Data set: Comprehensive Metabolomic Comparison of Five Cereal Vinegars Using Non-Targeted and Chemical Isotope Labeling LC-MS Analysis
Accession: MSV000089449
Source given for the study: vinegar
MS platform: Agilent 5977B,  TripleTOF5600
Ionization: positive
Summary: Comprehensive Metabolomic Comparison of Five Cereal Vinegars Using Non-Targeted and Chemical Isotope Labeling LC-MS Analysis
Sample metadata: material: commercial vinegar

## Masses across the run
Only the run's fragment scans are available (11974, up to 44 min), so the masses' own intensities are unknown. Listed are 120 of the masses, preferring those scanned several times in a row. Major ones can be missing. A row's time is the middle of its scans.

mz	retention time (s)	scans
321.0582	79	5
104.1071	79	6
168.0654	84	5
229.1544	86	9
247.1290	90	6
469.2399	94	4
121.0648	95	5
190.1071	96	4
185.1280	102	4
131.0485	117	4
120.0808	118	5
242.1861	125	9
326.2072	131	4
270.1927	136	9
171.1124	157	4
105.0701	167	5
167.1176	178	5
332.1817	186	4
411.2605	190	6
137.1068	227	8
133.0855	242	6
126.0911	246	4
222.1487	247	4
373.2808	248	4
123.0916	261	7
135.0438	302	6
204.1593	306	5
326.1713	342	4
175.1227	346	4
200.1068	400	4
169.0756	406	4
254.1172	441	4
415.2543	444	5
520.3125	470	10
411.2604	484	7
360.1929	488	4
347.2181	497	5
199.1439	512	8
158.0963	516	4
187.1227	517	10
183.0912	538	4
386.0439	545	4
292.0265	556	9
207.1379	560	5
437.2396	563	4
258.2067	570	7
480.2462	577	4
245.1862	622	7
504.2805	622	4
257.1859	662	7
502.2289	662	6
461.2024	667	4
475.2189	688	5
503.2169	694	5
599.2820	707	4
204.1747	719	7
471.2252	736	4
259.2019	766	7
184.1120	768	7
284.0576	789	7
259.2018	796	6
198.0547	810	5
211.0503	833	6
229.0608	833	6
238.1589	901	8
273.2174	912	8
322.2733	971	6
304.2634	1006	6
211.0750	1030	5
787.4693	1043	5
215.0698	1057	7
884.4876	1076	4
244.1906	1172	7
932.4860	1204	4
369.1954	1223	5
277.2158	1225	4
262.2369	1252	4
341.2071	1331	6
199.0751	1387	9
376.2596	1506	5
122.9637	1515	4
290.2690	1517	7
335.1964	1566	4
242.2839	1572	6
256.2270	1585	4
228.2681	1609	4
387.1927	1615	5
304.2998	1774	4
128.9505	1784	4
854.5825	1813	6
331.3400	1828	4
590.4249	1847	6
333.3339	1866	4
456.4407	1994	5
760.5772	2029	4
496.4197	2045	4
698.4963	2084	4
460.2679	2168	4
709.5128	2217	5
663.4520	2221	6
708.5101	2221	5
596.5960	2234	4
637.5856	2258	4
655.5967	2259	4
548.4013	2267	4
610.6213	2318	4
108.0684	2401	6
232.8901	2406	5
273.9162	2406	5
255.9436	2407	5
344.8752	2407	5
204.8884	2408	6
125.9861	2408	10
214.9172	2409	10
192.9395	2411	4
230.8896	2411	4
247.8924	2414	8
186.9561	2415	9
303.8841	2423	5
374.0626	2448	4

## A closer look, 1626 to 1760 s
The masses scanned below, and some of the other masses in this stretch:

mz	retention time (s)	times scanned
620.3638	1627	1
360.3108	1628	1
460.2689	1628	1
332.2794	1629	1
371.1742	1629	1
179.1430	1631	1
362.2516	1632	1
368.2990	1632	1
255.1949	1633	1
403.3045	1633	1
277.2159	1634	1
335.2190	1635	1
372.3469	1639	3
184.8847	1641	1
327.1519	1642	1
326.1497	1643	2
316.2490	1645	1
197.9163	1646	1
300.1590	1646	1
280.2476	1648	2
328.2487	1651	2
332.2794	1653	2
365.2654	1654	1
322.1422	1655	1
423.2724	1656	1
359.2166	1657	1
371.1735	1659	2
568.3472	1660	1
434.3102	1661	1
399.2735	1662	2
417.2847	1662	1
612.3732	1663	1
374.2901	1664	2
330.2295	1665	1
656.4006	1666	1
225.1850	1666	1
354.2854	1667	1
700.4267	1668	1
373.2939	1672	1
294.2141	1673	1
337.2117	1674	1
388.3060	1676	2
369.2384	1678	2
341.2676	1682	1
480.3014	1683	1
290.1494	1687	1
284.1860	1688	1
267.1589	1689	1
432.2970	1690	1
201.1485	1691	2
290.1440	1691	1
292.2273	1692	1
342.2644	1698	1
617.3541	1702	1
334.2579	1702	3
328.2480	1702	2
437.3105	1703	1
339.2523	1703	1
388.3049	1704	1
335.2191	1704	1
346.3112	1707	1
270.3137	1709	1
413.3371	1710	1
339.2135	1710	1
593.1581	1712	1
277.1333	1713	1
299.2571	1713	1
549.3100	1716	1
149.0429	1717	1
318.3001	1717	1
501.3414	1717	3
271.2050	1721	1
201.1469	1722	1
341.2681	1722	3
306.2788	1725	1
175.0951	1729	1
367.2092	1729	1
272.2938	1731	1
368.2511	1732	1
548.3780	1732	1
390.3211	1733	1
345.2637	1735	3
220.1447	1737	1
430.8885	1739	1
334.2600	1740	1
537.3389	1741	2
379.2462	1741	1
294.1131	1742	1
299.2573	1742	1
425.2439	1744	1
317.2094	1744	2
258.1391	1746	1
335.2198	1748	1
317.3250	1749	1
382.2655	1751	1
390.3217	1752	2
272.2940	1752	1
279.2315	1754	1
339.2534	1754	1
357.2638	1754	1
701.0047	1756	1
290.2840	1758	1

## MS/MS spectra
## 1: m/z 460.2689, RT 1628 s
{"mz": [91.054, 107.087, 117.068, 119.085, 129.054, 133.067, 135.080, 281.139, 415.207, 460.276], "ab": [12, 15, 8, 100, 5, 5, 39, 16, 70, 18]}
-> By mass alone: 119.085 C9H11+, 91.054 C7H7+. Formula: undetermined. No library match.

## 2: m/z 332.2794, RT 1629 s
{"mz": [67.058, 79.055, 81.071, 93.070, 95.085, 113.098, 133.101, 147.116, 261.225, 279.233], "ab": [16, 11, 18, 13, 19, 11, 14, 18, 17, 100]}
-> Ion C18H38NO4+, likely [M+NH4]+ of C18H34O4; structure open.
Annotated peaks:
m/z 79.055 C6H7+
m/z 81.071 C6H9+
m/z 93.070 C7H9+
m/z 95.085 C7H11+
m/z 133.101 C10H13+
m/z 279.233 C18H31O2+

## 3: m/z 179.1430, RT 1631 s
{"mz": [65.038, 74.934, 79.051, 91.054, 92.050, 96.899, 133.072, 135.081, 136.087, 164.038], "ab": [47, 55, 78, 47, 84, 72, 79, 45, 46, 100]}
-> Ion C12H19O+, likely [M+H]+ of C12H18O; structure open. Some main peaks are unassigned, so the spectrum may be mixed.

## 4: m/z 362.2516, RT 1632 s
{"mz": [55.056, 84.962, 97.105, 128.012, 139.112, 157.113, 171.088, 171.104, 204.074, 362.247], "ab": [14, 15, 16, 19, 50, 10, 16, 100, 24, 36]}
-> Ranked ion formulas (unconfirmed): C18H36NO6+, score 0.16. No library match.

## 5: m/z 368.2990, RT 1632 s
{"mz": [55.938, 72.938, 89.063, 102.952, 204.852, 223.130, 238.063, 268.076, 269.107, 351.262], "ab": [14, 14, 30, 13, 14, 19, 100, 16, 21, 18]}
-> Formula: undetermined. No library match.

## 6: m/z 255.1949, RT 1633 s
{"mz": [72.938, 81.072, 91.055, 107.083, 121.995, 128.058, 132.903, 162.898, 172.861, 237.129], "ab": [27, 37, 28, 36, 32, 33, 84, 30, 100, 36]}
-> Formula: undetermined. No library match.

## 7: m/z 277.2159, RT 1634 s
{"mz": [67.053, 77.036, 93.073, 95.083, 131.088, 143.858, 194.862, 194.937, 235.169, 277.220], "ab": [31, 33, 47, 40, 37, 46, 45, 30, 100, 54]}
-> The ion is C18H29O2+. Some main peaks are unassigned, so the spectrum may be mixed.

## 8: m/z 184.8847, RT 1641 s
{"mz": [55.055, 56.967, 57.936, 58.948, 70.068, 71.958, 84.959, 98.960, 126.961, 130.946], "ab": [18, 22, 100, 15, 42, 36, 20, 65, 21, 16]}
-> Likely inorganic or metal-containing ion.

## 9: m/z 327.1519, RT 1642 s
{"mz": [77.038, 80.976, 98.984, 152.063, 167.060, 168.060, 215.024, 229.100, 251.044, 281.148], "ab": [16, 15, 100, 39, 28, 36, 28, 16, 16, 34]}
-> Ion formula probably C18H20N3O3+. The selected precursor is its M+1 isotope peak.

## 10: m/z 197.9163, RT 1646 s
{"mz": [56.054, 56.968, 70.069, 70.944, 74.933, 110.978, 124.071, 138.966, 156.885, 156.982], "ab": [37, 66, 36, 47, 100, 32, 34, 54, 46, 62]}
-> Formula: undetermined. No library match.

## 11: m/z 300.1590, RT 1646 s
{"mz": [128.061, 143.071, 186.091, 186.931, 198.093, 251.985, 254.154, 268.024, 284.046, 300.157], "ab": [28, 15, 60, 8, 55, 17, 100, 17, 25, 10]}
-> Ion C18H22NO3+, likely [M+H]+ of C18H21NO3; structure open. Class: Carboxylic acids and derivatives.
Annotated peaks:
m/z 128.061 C10H8+•
m/z 143.071 C7H11O3+
m/z 186.091 C12H12NO+
m/z 198.093 C13H12NO+
m/z 254.154 C17H20NO+
m/z 300.157 precursor

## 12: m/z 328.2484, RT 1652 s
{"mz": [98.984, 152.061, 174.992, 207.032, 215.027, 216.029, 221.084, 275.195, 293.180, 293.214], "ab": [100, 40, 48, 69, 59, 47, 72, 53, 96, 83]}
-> Losses from the precursor: H2O + NH3 to 293.214. Formula: undetermined. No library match.

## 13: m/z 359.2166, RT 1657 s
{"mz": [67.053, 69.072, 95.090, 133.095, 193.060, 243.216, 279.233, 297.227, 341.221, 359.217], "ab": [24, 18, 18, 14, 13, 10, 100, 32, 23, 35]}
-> Formula: undetermined. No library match.

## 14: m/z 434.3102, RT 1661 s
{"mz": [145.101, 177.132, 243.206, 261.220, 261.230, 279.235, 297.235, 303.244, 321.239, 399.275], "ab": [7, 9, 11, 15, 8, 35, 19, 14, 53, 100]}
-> Losses from the precursor: H2O + NH3 to 399.275. By mass alone: 145.101 C11H13+. Formula: undetermined. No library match.

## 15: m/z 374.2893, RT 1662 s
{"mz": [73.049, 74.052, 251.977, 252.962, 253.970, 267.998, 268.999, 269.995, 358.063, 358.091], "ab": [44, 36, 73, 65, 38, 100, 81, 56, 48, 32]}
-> Ion formula probably C20H40NO5+. Some main peaks are unassigned, so the spectrum may be mixed.

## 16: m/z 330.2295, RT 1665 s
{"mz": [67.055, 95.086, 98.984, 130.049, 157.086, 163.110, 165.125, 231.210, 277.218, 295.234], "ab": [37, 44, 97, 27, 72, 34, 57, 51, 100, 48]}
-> By mass alone: 95.086 C7H11+, 67.055 C5H7+. Formula: undetermined. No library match.

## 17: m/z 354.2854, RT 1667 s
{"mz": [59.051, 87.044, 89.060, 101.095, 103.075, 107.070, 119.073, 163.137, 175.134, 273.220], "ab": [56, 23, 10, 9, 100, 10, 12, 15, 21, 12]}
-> Ion C17H40NO6+, likely [M+NH4]+ of C17H36O6; structure open.
Annotated peaks:
m/z 87.044 C4H7O2+
m/z 89.060 C4H9O2+
m/z 101.095 C6H13O+
m/z 103.075 C5H11O2+
m/z 107.070 C4H11O3+
m/z 175.134 C9H19O3+
Structure candidates for C17H36O6 [M+NH4]+, most likely first:
CCCCOCCOCCOCOCCOCCOCCCC (42%)
not listed (58%)

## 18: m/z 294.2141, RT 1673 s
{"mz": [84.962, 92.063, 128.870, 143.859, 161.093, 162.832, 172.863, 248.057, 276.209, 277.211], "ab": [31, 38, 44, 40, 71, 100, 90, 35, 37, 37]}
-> Formula: undetermined. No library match.

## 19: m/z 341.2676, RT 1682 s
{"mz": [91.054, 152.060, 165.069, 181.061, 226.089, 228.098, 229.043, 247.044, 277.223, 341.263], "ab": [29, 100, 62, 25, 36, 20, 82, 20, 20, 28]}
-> By mass alone: 91.054 C7H7+. Often a marker: 91.054 (benzyl or tropylium); isomers are possible. Formula: undetermined. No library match.

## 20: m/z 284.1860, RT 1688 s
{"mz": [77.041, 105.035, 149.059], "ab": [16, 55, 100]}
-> Ion formula probably C15H26NO4+. This ion alone may not settle the call.

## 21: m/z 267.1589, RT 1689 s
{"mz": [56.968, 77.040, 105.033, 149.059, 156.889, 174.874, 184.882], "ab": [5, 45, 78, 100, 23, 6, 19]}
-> Likely 2-(2-butoxyethoxy)ethyl benzoate, CCCCOCCOCCOC(=O)c1ccccc1 (C15H22O4, [M+H]+).
Annotated peaks:
m/z 77.040 C6H5+ phenyl
m/z 105.033 C7H5O+ benzoyl
m/z 149.059 C9H9O2+ (piece *CCOC(=O)c1ccccc1)
Structure candidates for C15H22O4 [M+H]+, most likely first:
2-(2-butoxyethoxy)ethyl benzoate, CCCCOCCOCCOC(=O)c1ccccc1 (72%)
not listed (28%)

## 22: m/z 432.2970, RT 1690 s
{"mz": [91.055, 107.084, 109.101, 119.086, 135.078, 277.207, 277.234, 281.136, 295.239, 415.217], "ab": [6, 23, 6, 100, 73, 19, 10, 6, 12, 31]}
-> By mass alone: 119.086 C9H11+, 109.101 C8H13+, 91.055 C7H7+. Formula: undetermined. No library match.

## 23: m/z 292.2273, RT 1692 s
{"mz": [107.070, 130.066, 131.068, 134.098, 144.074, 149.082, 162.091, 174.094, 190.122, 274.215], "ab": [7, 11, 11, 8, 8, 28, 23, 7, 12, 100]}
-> Ion C18H30NO2+, likely [M+H]+ of C18H29NO2; structure open.
Annotated peaks:
m/z 130.066 C9H8N+
m/z 134.098 C9H12N+
m/z 162.091 C10H12NO+
m/z 274.215 C18H28NO+

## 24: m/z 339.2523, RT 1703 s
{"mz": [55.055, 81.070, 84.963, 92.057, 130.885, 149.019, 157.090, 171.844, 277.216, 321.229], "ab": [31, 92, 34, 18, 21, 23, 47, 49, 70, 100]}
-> Ion formula probably C20H35O4+.

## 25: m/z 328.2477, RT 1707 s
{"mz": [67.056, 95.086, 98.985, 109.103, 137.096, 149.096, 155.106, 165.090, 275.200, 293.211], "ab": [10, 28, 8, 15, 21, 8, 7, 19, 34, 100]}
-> Ion C18H34NO4+, likely [M+NH4]+ of C18H30O4; structure open.
Annotated peaks:
m/z 95.086 C7H11+
m/z 137.096 C9H13O+
m/z 149.096 C10H13O+
m/z 155.106 C9H15O2+
m/z 165.090 C10H13O2+
m/z 275.200 C18H27O2+
m/z 293.211 C18H29O3+

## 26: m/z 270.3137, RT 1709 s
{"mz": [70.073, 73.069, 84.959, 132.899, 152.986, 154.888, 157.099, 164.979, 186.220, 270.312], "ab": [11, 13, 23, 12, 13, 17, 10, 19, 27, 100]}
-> Formula: undetermined. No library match.

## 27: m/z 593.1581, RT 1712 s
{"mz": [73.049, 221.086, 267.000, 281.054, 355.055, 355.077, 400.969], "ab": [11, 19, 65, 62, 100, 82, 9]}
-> Likely siloxane background ion.

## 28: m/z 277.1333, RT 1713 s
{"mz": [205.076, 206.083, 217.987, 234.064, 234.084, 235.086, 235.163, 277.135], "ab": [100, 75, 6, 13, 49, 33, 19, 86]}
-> Ion formula probably C18H17N2O+.
Annotated peaks:
m/z 205.076 C14H9N2+
m/z 206.083 C14H10N2+•
m/z 235.086 C15H11N2O+
m/z 277.135 precursor

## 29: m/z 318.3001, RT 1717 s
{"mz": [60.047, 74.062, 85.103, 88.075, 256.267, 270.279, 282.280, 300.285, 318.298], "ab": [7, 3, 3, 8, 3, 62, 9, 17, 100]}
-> The ion is C18H40NO3+.
Annotated peaks:
m/z 88.075 C4H10NO+
m/z 270.279 C17H36NO+
m/z 282.280 C18H36NO+
m/z 318.298 precursor
Structure candidates for C18H39NO3 [M+H]+, most likely first:
N,N-bis(2-hydroxyethyl)tetradecan-1-amine oxide, CCCCCCCCCCCCCC[N+]([O-])(CCO)CCO (27%)
not listed (73%)

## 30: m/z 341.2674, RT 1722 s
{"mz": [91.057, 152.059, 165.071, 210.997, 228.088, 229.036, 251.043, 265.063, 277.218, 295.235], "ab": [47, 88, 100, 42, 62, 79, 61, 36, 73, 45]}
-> Formula: undetermined. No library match.

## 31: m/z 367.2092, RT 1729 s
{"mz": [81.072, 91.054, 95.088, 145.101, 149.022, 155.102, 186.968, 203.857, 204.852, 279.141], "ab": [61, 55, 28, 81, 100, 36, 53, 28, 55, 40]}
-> By mass alone: 145.101 C11H13+, 91.054 C7H7+. Often a marker: 91.054 (benzyl or tropylium); isomers are possible. Formula: undetermined. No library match.

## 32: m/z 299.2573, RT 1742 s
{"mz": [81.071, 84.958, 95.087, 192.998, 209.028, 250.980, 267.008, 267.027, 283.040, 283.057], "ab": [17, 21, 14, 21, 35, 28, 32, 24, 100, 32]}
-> Ion C18H35O3+, likely [M+H]+ of C18H34O3; structure open. Some main peaks are unassigned, so the spectrum may be mixed.

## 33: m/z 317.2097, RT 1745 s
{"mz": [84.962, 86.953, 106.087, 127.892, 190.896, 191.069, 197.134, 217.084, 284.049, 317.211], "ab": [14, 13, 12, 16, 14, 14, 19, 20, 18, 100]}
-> Ion formula probably C20H29O3+. This spectrum alone may not be enough to confirm it.

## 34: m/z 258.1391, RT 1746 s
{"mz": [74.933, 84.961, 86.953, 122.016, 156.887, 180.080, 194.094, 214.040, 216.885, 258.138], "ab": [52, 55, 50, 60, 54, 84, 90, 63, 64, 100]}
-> Formula: undetermined. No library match.

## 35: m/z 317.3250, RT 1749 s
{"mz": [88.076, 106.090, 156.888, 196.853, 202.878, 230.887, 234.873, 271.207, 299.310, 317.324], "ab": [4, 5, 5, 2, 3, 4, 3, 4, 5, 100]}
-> By mass alone: 88.076 C4H10NO+. Formula: undetermined. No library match.

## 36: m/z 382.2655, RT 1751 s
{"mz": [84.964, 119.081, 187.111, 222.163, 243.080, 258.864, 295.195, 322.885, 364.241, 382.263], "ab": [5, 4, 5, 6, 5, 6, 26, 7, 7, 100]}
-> By mass alone: 119.081 C4H11N2O2+. Formula: undetermined. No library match.

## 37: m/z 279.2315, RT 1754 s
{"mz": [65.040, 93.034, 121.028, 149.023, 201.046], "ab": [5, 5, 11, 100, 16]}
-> Ion formula probably C18H31O2+. This spectrum alone may not be enough to confirm it. Some main peaks are unassigned, so the spectrum may be mixed.

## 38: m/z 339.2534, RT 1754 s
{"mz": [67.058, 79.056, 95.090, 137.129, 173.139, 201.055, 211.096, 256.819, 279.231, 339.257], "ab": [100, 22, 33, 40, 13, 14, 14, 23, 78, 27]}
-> Ion formula probably C20H35O4+. Some main peaks are unassigned, so the spectrum may be mixed.

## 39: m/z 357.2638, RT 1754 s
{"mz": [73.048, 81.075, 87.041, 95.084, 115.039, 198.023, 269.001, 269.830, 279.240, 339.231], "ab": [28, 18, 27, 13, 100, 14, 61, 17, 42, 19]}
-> By mass alone: 115.039 C5H7O3+. Formula: undetermined. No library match.

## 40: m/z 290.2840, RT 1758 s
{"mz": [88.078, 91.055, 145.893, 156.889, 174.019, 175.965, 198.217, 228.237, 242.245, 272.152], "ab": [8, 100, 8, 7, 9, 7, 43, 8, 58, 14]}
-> By mass alone: 91.055 C7H7+. Often a marker: 91.055 (benzyl or tropylium); isomers are possible. Formula: undetermined. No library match.

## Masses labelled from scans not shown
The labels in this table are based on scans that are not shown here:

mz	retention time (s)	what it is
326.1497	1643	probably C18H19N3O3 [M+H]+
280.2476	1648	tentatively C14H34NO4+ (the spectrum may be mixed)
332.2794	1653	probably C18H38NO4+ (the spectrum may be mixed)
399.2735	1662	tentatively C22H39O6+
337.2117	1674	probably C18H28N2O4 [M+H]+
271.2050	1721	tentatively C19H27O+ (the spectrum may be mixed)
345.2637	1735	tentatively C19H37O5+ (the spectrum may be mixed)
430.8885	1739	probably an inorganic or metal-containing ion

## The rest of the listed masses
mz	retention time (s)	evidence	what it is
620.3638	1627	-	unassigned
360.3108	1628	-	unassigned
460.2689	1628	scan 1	unassigned
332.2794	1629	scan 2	probably C18H34O4 [M+NH4]+
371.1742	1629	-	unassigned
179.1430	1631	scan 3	probably C12H18O [M+H]+ (the spectrum may be mixed)
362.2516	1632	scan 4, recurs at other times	unassigned (perhaps background, or a peak's tail)
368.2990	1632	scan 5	unassigned
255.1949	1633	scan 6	unassigned
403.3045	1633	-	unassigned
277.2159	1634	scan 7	probably C18H29O2+ (the spectrum may be mixed)
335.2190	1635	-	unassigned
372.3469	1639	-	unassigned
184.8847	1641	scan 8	probably an inorganic or metal-containing ion
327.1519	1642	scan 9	perhaps an isotope peak of C18H20N3O3+
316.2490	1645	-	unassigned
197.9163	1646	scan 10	unassigned
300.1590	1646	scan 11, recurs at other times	probably C18H21NO3 [M+H]+ (perhaps background, or a peak's tail)
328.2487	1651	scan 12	unassigned
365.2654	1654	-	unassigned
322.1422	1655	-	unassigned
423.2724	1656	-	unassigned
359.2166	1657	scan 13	unassigned
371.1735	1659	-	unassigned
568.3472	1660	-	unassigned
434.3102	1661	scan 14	unassigned
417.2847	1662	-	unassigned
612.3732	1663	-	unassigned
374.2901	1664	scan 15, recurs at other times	tentatively C20H40NO5+ (the spectrum may be mixed) (perhaps background, or a peak's tail)
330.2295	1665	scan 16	unassigned
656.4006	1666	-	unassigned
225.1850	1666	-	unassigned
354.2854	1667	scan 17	probably C17H36O6 [M+NH4]+
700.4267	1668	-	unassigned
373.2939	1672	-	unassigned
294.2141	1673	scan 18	unassigned
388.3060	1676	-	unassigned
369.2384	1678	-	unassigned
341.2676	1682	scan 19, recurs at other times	unassigned (perhaps background, or a peak's tail)
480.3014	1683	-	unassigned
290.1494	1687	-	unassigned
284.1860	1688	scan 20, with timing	probably [M+NH4]+ of the molecule that gives 267.1589 (likely 2-(2-butoxyethoxy)ethyl benzoate), usually a lab contaminant
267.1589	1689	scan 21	likely 2-(2-butoxyethoxy)ethyl benzoate, C15H22O4 [M+H]+, usually a lab contaminant
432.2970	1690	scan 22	unassigned
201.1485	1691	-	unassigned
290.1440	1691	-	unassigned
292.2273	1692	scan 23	probably C18H29NO2 [M+H]+
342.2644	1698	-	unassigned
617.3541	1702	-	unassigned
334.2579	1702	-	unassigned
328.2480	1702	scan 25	probably C18H30O4 [M+NH4]+
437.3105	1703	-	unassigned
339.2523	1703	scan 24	tentatively C20H35O4+
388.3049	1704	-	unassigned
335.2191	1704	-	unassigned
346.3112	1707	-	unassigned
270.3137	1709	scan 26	unassigned
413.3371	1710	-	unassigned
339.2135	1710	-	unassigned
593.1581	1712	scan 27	probably a siloxane background ion
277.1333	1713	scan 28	tentatively C18H17N2O+
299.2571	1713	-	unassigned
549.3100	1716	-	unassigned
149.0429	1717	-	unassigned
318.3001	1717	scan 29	C18H40NO3+
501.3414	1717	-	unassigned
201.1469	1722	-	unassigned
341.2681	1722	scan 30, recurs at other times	unassigned (perhaps background, or a peak's tail)
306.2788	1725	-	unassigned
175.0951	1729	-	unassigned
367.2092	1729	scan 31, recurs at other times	unassigned (perhaps background, or a peak's tail)
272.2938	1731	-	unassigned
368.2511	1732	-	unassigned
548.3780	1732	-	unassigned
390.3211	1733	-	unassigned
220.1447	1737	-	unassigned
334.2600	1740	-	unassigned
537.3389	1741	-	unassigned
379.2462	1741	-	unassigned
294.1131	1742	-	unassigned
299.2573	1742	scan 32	probably C18H34O3 [M+H]+ (the spectrum may be mixed)
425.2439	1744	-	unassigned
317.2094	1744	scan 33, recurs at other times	tentatively C20H29O3+ (perhaps background, or a peak's tail)
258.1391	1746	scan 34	unassigned
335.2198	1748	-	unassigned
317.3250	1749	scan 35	unassigned
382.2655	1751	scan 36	unassigned
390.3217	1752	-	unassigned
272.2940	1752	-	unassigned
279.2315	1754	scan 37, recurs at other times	tentatively C18H31O2+ (the spectrum may be mixed) (perhaps background, or a peak's tail)
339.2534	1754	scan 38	tentatively C20H35O4+ (the spectrum may be mixed)
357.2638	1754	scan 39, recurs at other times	unassigned (perhaps background, or a peak's tail)
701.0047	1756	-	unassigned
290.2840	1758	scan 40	unassigned

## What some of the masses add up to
- At 1689 s, 2 masses probably come from one molecule, likely 2-(2-butoxyethoxy)ethyl benzoate (C15H22O4), usually a lab contaminant: 267.1589 [M+H]+ and 284.1860 [M+NH4]+.